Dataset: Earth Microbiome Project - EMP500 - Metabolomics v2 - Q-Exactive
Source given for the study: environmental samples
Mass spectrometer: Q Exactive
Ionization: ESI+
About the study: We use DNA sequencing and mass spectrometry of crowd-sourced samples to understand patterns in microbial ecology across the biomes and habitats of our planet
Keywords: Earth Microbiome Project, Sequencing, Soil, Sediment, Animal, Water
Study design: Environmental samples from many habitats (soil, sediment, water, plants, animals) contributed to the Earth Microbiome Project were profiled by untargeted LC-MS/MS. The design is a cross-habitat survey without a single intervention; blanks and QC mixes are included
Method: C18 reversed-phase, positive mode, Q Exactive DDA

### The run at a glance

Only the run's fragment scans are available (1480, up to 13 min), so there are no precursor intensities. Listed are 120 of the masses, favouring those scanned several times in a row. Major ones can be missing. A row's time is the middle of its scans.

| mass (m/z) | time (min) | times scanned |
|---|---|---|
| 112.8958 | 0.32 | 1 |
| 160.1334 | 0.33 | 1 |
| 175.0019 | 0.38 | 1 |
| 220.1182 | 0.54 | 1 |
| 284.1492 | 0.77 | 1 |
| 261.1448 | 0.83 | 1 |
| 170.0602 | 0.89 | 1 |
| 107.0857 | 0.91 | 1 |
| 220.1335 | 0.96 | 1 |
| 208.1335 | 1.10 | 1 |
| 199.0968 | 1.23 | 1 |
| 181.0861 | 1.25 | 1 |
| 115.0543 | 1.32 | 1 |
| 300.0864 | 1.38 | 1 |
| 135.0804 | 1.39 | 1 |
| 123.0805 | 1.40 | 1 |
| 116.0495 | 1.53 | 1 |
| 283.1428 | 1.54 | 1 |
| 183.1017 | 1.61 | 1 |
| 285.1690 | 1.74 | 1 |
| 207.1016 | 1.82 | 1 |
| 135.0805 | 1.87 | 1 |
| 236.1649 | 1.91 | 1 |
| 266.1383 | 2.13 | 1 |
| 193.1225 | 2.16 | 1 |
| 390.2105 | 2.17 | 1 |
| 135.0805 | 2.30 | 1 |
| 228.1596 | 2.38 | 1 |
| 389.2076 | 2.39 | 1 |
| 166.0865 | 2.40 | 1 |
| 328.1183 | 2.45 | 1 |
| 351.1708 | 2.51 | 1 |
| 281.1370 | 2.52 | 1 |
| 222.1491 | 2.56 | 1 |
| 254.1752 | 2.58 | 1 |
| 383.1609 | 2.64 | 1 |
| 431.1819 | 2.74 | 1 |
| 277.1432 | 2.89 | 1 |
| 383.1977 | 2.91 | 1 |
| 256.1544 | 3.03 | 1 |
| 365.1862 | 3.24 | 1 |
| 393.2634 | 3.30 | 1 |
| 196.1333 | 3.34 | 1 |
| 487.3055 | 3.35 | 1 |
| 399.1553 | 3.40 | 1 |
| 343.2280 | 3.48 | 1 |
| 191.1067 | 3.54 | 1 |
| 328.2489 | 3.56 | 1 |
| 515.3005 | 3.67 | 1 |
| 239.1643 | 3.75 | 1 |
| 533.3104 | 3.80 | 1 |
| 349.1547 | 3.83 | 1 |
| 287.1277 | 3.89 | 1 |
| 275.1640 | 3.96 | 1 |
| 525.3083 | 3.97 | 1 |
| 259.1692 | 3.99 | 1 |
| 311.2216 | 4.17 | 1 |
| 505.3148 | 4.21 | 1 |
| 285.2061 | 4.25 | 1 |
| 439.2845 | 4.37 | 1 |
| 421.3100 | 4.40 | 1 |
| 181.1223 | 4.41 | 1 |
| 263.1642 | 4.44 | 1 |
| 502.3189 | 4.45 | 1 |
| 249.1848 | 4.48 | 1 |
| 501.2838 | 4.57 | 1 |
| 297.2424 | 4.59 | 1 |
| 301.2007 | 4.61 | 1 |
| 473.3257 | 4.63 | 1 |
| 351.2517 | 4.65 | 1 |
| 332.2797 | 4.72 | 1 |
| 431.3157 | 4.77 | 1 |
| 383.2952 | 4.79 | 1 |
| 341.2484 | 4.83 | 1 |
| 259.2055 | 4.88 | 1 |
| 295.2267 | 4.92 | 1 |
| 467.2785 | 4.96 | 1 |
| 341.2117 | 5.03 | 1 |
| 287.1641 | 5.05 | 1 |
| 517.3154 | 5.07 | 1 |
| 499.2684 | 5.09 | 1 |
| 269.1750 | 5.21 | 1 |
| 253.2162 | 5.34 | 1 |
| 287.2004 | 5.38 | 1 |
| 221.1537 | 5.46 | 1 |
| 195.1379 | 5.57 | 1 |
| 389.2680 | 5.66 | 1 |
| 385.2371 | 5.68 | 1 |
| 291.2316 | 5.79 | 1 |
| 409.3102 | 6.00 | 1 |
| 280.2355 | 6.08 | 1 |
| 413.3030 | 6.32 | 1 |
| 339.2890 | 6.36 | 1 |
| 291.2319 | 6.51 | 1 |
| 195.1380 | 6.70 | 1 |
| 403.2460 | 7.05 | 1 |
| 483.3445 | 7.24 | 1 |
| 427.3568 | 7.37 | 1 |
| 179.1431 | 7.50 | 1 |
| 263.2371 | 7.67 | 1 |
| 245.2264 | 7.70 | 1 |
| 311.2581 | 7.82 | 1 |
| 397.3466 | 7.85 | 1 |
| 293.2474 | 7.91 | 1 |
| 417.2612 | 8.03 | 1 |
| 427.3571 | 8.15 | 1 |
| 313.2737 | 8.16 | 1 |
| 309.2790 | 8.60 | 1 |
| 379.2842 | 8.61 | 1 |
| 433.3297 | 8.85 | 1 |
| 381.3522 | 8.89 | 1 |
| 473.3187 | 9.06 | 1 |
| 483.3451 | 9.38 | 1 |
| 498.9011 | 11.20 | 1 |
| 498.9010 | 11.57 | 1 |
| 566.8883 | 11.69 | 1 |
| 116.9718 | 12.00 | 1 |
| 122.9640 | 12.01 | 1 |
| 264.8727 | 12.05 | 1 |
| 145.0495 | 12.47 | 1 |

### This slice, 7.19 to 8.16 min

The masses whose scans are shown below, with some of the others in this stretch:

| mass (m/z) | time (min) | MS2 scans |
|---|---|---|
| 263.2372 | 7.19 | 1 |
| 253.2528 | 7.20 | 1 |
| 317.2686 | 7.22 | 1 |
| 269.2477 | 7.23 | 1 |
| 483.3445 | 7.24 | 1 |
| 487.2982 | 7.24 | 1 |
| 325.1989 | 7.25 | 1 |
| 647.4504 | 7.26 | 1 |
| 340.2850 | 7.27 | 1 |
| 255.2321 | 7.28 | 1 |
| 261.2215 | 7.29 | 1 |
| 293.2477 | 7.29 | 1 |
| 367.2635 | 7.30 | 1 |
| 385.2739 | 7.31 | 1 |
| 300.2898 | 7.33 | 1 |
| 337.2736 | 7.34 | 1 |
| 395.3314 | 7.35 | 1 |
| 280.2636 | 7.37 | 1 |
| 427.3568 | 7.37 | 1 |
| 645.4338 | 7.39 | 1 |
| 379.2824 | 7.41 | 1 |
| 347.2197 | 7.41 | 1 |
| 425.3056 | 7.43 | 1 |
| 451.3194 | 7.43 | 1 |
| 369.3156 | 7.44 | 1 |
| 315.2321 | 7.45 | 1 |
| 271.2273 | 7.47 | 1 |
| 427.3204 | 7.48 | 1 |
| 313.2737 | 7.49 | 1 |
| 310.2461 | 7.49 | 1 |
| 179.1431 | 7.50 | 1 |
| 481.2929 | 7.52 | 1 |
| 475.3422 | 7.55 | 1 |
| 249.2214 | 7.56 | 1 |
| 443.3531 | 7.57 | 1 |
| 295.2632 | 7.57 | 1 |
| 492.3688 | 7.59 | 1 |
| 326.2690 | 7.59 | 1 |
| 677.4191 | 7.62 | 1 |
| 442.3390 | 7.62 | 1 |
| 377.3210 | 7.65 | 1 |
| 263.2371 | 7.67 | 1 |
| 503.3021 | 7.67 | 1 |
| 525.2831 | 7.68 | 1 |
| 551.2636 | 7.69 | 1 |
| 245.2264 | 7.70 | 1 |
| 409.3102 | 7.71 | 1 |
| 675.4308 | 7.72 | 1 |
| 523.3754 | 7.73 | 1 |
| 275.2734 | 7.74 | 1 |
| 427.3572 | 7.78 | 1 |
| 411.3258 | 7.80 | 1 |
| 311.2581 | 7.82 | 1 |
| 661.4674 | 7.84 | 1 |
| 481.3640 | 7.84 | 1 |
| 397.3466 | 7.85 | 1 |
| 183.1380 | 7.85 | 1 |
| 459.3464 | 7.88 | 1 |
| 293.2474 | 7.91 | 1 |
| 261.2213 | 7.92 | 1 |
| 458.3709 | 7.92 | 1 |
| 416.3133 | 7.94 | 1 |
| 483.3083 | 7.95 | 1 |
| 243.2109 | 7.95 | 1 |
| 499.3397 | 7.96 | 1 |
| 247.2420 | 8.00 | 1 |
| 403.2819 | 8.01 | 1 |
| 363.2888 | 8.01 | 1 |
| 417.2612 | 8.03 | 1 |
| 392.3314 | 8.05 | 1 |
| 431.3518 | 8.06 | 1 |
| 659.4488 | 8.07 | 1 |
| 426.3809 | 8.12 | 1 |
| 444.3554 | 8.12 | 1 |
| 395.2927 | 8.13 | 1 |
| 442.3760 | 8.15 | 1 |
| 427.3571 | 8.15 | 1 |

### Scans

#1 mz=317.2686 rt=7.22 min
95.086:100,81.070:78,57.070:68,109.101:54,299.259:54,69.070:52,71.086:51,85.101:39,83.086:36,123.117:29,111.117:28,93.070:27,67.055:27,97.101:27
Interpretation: Likely the lipid MG 15:0 (C18H36O4, [M+H]+). Confidence 0.86.
Fragment ions:
m/z 57.070 C4H9+
m/z 67.055 C5H7+
m/z 69.070 C5H9+
m/z 71.086 C5H11+
m/z 81.070 C6H9+
m/z 83.086 C6H11+
m/z 85.101 C6H13+
m/z 93.070 C7H9+
m/z 95.086 C7H11+
m/z 97.101 C7H13+
m/z 109.101 C8H13+
m/z 111.117 C8H15+

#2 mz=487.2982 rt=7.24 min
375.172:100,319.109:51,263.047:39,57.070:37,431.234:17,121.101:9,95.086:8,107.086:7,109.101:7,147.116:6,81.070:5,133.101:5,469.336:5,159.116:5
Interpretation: Ion formula probably C29H44O4P+. Confidence 0.66.
Fragment ions:
m/z 57.070 C4H9+
m/z 81.070 C6H9+
m/z 95.086 C7H11+
m/z 107.086 C8H11+
m/z 109.101 C8H13+
m/z 263.047 C13H12O4P+
m/z 319.109 C17H20O4P+
m/z 375.172 C21H28O4P+
m/z 431.234 C25H36O4P+

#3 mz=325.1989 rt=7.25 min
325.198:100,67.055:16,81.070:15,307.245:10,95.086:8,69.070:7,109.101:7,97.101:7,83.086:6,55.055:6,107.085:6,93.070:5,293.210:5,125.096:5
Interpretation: C16H30NaO5+; most likely C16H30O5 as [M+Na]+. No structure assigned. Another ion of the same compound would help confirm this. Confidence 0.71.
Fragment ions:
m/z 55.055 C4H7+
m/z 67.055 C5H7+
m/z 69.070 C5H9+
m/z 81.070 C6H9+
m/z 83.086 C6H11+
m/z 93.070 C7H9+
m/z 95.086 C7H11+
m/z 97.101 C7H13+
m/z 107.085 C8H11+
m/z 109.101 C8H13+
m/z 125.096 C8H13O+
m/z 325.198 precursor

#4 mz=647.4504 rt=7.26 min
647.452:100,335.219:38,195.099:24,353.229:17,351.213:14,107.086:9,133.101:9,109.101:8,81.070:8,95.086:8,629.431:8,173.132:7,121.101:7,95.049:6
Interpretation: Ion formula probably C36H64NaO8+. This scan alone may not settle the call. Confidence 0.73.
Fragment ions:
m/z 81.070 C6H9+
m/z 95.049 C6H7O+
m/z 95.086 C7H11+
m/z 107.086 C8H11+
m/z 109.101 C8H13+
m/z 195.099 C9H16NaO3+
m/z 335.219 C18H32NaO4+
m/z 351.213 C18H32NaO5+
m/z 353.229 C18H34NaO5+
m/z 647.452 precursor

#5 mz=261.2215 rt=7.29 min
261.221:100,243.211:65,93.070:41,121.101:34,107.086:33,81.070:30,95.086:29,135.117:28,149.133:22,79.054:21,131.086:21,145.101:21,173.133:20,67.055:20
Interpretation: A weak lead: FA 18:3, C18H30O2, [M+H-H2O]+. Confidence 0.54.
Fragment ions:
m/z 67.055 C5H7+
m/z 79.054 C6H7+
m/z 81.070 C6H9+
m/z 93.070 C7H9+
m/z 95.086 C7H11+
m/z 107.086 C8H11+
m/z 149.133 C11H17+
m/z 243.211 C18H27+
m/z 261.221 precursor

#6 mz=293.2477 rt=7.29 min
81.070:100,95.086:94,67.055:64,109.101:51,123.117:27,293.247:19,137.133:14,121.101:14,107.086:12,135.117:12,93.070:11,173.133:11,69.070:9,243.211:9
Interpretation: A weak lead: FA 18:3 methyl ester, C19H32O2, [M+H]+. Confidence 0.59.
Fragment ions:
m/z 67.055 C5H7+
m/z 69.070 C5H9+
m/z 81.070 C6H9+
m/z 93.070 C7H9+
m/z 95.086 C7H11+
m/z 107.086 C8H11+
m/z 109.101 C8H13+
m/z 137.133 C10H17+
m/z 243.211 C18H27+
m/z 293.247 precursor

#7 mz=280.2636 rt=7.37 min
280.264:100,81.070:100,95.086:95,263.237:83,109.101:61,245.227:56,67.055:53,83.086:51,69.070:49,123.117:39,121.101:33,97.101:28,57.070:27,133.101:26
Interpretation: Ion formula C18H34NO+; adduct and structure open. Confidence 1.00. Class: Fatty Acyls.
Fragment ions:
m/z 57.070 C4H9+
m/z 67.055 C5H7+
m/z 69.070 C5H9+
m/z 81.070 C6H9+
m/z 83.086 C6H11+
m/z 95.086 C7H11+
m/z 97.101 C7H13+
m/z 109.101 C8H13+
m/z 245.227 C18H29+
m/z 263.237 C18H31O+
m/z 280.264 precursor

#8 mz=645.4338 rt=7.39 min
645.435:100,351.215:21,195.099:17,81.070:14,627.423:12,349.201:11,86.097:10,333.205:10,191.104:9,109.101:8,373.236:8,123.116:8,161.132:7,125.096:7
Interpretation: Mass differences fit H2O to 627.423. Small ions: 125.096 C8H13O+, 86.097 C5H12N+, 81.070 C6H9+. Often a marker: 86.097 (leucine or isoleucine immonium); isomers are possible. No formula scored well. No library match.

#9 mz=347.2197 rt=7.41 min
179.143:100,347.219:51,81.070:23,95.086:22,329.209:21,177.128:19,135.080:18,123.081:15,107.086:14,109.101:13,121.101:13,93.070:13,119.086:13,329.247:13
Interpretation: Ion formula probably C19H32NaO4+. Another ion of the same compound would help confirm this. Confidence 0.66.
Fragment ions:
m/z 81.070 C6H9+
m/z 93.070 C7H9+
m/z 95.086 C7H11+
m/z 107.086 C8H11+
m/z 109.101 C8H13+
m/z 119.086 C9H11+
m/z 177.128 C12H17O+
m/z 179.143 C12H19O+
m/z 329.209 C19H30NaO3+
m/z 347.219 precursor

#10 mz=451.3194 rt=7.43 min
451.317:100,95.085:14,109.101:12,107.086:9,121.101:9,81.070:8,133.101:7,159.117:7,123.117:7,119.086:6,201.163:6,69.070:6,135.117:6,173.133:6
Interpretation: Small ions: 119.086 C9H11+, 109.101 C8H13+, 107.086 C8H11+, 95.085 C7H11+, 81.070 C6H9+, 69.070 C5H9+. No formula scored well. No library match.

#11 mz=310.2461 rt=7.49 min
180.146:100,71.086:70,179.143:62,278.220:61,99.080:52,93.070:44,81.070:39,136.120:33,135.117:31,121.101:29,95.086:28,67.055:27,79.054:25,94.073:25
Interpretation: Ion formula probably C19H33O3+. What was isolated is the M+1 isotope of that ion. Confidence 0.90.

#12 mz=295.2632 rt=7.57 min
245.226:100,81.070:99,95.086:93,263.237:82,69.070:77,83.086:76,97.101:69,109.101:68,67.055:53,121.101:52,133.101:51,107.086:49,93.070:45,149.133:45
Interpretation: A weak lead: FA 18:1;O methyl ester, C19H36O3, [M+H-H2O]+. Confidence 0.66.
Fragment ions:
m/z 67.055 C5H7+
m/z 69.070 C5H9+
m/z 81.070 C6H9+
m/z 83.086 C6H11+
m/z 93.070 C7H9+
m/z 95.086 C7H11+
m/z 97.101 C7H13+
m/z 107.086 C8H11+
m/z 109.101 C8H13+
m/z 149.133 C11H17+
m/z 245.226 C18H29+
m/z 263.237 C18H31O+

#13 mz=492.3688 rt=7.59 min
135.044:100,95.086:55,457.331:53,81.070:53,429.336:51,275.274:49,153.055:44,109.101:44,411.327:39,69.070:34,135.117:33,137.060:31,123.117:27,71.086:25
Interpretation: C29H50NO5+; most likely C29H46O5 as [M+NH4]+. No structure assigned. Confidence 0.76.
Fragment ions:
m/z 69.070 C5H9+
m/z 71.086 C5H11+
m/z 81.070 C6H9+
m/z 95.086 C7H11+
m/z 109.101 C8H13+
m/z 135.044 C8H7O2+
m/z 137.060 C8H9O2+
m/z 153.055 C8H9O3+
m/z 275.274 C20H35+
m/z 411.327 C28H43O2+
m/z 429.336 C28H45O3+
m/z 457.331 C29H45O4+

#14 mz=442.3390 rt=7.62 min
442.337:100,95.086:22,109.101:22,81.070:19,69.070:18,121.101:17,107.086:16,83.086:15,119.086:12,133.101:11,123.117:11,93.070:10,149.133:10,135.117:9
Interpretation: Ion formula probably C29H45O3+. What was isolated is the M+1 isotope of that ion. Confidence 0.88.

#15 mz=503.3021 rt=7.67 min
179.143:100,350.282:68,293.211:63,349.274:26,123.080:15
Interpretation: Candidate ion formulas, none certain: C29H43O7+, score 0.17. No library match.

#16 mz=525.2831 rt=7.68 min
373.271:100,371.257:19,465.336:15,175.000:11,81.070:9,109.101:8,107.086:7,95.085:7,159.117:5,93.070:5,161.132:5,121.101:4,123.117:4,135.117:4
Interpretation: Small ions: 109.101 C8H13+, 107.086 C8H11+, 95.085 C7H11+, 81.070 C6H9+. Candidate ion formulas, none certain: C29H42NaO7+, score 0.21. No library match.

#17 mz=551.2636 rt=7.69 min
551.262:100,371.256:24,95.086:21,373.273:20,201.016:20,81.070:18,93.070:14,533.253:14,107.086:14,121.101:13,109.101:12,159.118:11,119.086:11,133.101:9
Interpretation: Ion formula probably C32H39O8+. Confidence 0.55.
Fragment ions:
m/z 81.070 C6H9+
m/z 93.070 C7H9+
m/z 95.086 C7H11+
m/z 107.086 C8H11+
m/z 109.101 C8H13+
m/z 119.086 C9H11+
m/z 533.253 C32H37O7+
m/z 551.262 precursor

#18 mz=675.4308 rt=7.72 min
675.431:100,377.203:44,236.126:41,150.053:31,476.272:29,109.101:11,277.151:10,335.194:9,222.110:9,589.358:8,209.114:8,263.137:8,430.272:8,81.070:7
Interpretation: C34H60N4NaO8+; most likely C34H60N4O8 as [M+Na]+. No structure assigned. Confidence 0.83. Class: Peptidomimetics. Another ion of the same compound would help confirm this.
Fragment ions:
m/z 81.070 C6H9+
m/z 109.101 C8H13+
m/z 150.053 C6H9NNaO2+
m/z 222.110 C10H17NNaO3+
m/z 236.126 C11H19NNaO3+
m/z 263.137 C12H20N2NaO3+
m/z 277.151 C10H21N4O5+
m/z 377.203 C15H29N4O7+
m/z 430.272 C26H38O5+•
m/z 476.272 C23H39N3NaO6+
m/z 675.431 precursor

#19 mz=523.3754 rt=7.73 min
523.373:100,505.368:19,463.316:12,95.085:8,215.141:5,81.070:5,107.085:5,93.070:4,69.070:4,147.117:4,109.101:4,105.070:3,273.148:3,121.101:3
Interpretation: Small ions: 109.101 C8H13+, 107.085 C8H11+, 105.070 C8H9+, 95.085 C7H11+, 93.070 C7H9+, 81.070 C6H9+, 69.070 C5H9+. No formula scored well. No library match.

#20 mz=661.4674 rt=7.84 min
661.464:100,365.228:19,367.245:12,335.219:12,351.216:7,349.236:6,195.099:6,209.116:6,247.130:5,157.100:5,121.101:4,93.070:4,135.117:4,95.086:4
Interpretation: Small ions: 95.086 C7H11+, 93.070 C7H9+. No formula scored well. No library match.

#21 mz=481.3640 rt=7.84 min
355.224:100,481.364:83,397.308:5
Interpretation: Candidate ion formulas, none certain: C25H54O6P+, score 0.11. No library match.

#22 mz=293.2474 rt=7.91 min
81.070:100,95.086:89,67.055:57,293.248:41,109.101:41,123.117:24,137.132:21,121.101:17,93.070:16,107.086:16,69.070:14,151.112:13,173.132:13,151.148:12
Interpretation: A weak lead: FA 18:3 methyl ester, C19H32O2, [M+H]+. Confidence 0.59.
Fragment ions:
m/z 67.055 C5H7+
m/z 69.070 C5H9+
m/z 81.070 C6H9+
m/z 93.070 C7H9+
m/z 95.086 C7H11+
m/z 107.086 C8H11+
m/z 109.101 C8H13+
m/z 137.132 C10H17+
m/z 151.112 C10H15O+
m/z 151.148 C11H19+
m/z 293.248 precursor

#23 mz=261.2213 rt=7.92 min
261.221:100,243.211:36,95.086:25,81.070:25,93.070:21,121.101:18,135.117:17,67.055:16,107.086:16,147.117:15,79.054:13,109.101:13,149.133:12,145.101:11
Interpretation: A weak lead: FA 18:3, C18H30O2, [M+H-H2O]+. Confidence 0.53.
Fragment ions:
m/z 67.055 C5H7+
m/z 79.054 C6H7+
m/z 81.070 C6H9+
m/z 93.070 C7H9+
m/z 95.086 C7H11+
m/z 107.086 C8H11+
m/z 109.101 C8H13+
m/z 149.133 C11H17+
m/z 243.211 C18H27+
m/z 261.221 precursor

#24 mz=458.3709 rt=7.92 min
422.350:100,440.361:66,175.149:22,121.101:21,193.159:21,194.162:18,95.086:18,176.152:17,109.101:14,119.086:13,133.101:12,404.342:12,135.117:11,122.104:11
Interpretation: Ion formula C30H49O3+; adduct and structure open. What was isolated is the M+1 isotope of that ion.

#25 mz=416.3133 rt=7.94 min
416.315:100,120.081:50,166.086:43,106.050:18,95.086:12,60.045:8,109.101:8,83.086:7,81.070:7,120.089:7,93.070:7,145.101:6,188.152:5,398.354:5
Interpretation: Small ions: 120.081 C8H10N+, 109.101 C8H13+, 106.050 C3H8NO3+, 95.086 C7H11+, 93.070 C7H9+, 83.086 C6H11+, 81.070 C6H9+, 60.045 C2H6NO+. Often a marker: 120.081 (phenylalanine immonium); isomers are possible. No formula scored well. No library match.

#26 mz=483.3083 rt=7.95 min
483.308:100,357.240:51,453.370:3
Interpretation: Ion formula probably C28H44NaO5+. Another ion of the same compound would help confirm this. Confidence 0.81.
Fragment ions:
m/z 357.240 C21H34NaO3+
m/z 483.308 precursor

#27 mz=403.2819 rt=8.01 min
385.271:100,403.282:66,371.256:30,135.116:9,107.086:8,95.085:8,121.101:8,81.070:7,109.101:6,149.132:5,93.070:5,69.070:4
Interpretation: C23H40NaO4+; most likely C23H40O4 as [M+Na]+. No structure assigned. Confidence 0.89.
Fragment ions:
m/z 69.070 C5H9+
m/z 81.070 C6H9+
m/z 93.070 C7H9+
m/z 95.085 C7H11+
m/z 107.086 C8H11+
m/z 109.101 C8H13+
m/z 149.132 C11H17+
m/z 371.256 C22H36NaO3+
m/z 385.271 C23H38NaO3+
m/z 403.282 precursor

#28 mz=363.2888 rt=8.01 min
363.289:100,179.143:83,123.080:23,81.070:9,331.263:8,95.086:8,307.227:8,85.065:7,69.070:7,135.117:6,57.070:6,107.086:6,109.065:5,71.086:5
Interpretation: [M+H]+ of C23H38O3; a weak lead is methyl 11-(3,4-dimethyl-5-pentylfuran-2-yl)undec-10-enoate, CCCCCc1oc(C=CCCCCCCCCC(=O)OC)c(C)c1C or something close to it. Confidence 0.56. Class: Fatty Acyls.
Fragment ions:
m/z 57.070 C4H9+
m/z 69.070 C5H9+
m/z 71.086 C5H11+
m/z 81.070 C6H9+
m/z 85.065 C5H9O+
m/z 95.086 C7H11+
m/z 107.086 C8H11+
m/z 109.065 C7H9O+
m/z 179.143 C12H19O+
m/z 307.227 C19H31O3+
m/z 331.263 C22H35O2+
m/z 363.289 precursor

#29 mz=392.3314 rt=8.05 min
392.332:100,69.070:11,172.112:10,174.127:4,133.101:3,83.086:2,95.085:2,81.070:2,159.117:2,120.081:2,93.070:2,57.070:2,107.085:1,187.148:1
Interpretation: Small ions: 172.112 C12H14N+, 120.081 C8H10N+, 107.085 C8H11+, 95.085 C7H11+, 93.070 C7H9+, 83.086 C6H11+, 81.070 C6H9+, 69.070 C5H9+, 57.070 C4H9+. Often a marker: 120.081 (phenylalanine immonium); isomers are possible. No formula scored well. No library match.

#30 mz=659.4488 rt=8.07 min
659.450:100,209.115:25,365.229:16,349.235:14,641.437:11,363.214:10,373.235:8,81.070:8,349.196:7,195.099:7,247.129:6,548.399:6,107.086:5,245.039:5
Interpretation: C37H64NaO8+; most likely C37H64O8 as [M+Na]+. No structure assigned. Another ion of the same compound would help confirm this. Confidence 0.74.
Fragment ions:
m/z 81.070 C6H9+
m/z 107.086 C8H11+
m/z 195.099 C9H16NaO3+
m/z 209.115 C10H18NaO3+
m/z 349.235 C19H34NaO4+
m/z 363.214 C19H32NaO5+
m/z 365.229 C19H34NaO5+
m/z 373.235 C21H34NaO4+
m/z 641.437 C37H62NaO7+
m/z 659.450 precursor

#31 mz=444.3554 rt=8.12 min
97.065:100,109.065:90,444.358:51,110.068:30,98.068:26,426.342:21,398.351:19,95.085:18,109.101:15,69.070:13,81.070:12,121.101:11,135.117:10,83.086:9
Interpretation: Ion formula probably C29H47O3+. What was isolated is the M+1 isotope of that ion. Confidence 0.72.

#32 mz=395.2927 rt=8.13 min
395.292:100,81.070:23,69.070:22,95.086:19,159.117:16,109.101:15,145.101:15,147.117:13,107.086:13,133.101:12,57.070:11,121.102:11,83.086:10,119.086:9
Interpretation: Small ions: 119.086 C9H11+, 109.101 C8H13+, 107.086 C8H11+, 95.086 C7H11+, 83.086 C6H11+, 81.070 C6H9+, 69.070 C5H9+, 57.070 C4H9+. No formula scored well. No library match.

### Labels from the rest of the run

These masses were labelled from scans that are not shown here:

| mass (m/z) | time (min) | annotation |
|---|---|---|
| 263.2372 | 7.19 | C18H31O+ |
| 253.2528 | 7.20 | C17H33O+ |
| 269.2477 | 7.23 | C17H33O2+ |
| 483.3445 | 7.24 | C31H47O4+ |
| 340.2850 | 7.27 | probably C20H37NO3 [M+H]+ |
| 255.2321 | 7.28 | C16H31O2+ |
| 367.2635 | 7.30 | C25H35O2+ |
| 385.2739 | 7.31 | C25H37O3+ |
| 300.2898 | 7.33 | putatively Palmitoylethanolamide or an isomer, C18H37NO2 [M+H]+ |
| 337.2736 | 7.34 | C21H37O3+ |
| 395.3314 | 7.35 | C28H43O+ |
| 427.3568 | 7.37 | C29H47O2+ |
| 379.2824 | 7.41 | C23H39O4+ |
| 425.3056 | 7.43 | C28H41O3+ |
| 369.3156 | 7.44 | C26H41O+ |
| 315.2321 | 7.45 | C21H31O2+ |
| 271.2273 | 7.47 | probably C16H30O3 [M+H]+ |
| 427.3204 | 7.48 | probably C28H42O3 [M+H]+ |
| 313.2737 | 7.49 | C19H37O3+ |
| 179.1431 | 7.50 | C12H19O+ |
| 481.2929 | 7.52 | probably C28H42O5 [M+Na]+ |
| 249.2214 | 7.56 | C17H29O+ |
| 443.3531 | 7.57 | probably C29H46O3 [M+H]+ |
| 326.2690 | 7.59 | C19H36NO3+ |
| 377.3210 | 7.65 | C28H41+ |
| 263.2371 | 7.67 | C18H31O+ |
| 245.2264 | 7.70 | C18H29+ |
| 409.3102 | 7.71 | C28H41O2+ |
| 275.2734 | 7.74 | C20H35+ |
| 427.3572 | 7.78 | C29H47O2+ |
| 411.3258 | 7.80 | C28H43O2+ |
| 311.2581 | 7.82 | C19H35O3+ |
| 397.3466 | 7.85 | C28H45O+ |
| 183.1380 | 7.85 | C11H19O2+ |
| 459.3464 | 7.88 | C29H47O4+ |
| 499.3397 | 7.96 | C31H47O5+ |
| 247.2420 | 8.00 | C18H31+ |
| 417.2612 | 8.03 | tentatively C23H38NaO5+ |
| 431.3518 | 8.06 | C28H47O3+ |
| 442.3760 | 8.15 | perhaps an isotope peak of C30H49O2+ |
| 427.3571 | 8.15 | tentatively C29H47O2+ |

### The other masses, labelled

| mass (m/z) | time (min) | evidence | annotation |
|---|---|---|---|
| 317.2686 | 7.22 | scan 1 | likely MG 15:0, C18H36O4 [M+H]+ |
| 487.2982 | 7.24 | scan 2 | tentatively C29H44O4P+ |
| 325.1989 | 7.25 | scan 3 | probably C16H30O5 [M+Na]+ |
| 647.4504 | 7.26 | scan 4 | tentatively C36H64NaO8+ |
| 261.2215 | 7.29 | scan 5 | tentatively FA 18:3, C18H30O2 [M+H-H2O]+ |
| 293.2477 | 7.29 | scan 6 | tentatively FA 18:3 methyl ester, C19H32O2 [M+H]+ |
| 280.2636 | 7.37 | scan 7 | C18H34NO+ |
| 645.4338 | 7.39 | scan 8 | unlabelled |
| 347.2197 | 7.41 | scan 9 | tentatively C19H32NaO4+ |
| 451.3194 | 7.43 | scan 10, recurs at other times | unlabelled (perhaps background, or a peak's tail) |
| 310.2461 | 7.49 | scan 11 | perhaps an isotope peak of C19H33O3+ |
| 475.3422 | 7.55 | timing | probably [M+H]+ of the molecule that gives 492.3688 (C29H46O5) |
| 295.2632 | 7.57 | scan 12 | tentatively FA 18:1;O methyl ester, C19H36O3 [M+H-H2O]+ |
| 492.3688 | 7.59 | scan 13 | probably C29H46O5 [M+NH4]+ |
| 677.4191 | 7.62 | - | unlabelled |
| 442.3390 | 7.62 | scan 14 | perhaps an isotope peak of C29H45O3+ |
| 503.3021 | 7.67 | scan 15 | unlabelled |
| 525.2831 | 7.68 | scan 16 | unlabelled |
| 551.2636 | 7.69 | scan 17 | tentatively C32H39O8+ |
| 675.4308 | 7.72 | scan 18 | probably C34H60N4O8 [M+Na]+ |
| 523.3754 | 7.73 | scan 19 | unlabelled |
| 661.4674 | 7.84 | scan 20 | unlabelled |
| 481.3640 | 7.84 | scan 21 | unlabelled |
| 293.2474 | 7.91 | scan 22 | tentatively FA 18:3 methyl ester, C19H32O2 [M+H]+ |
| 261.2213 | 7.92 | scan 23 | tentatively FA 18:3, C18H30O2 [M+H-H2O]+ |
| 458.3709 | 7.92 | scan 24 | perhaps an isotope peak of C30H49O3+ |
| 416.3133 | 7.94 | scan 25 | unlabelled |
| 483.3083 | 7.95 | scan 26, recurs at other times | tentatively C28H44NaO5+ (perhaps background, or a peak's tail) |
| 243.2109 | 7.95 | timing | probably [M+H-2H2O]+ of the molecule that gives 261.2213 (tentatively FA 18:3) |
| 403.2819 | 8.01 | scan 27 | probably C23H40O4 [M+Na]+ |
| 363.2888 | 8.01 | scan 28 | tentatively methyl 11-(3,4-dimethyl-5-pentylfuran-2-yl)undec-10-enoate or an isomer, C23H38O3 [M+H]+ |
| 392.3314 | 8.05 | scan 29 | unlabelled |
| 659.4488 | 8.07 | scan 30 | probably C37H64O8 [M+Na]+ |
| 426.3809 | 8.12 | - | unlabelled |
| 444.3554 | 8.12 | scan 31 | perhaps an isotope peak of C29H47O3+ |
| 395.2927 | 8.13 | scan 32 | unlabelled |

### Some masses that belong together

- At 7.59 min, 2 masses probably come from one molecule, C29H46O5: 492.3688 [M+NH4]+ and 475.3422 [M+H]+.
- At 7.92 min, 2 masses probably come from one molecule, tentatively FA 18:3 (C18H30O2): 261.2213 [M+H-H2O]+ and 243.2109 [M+H-2H2O]+.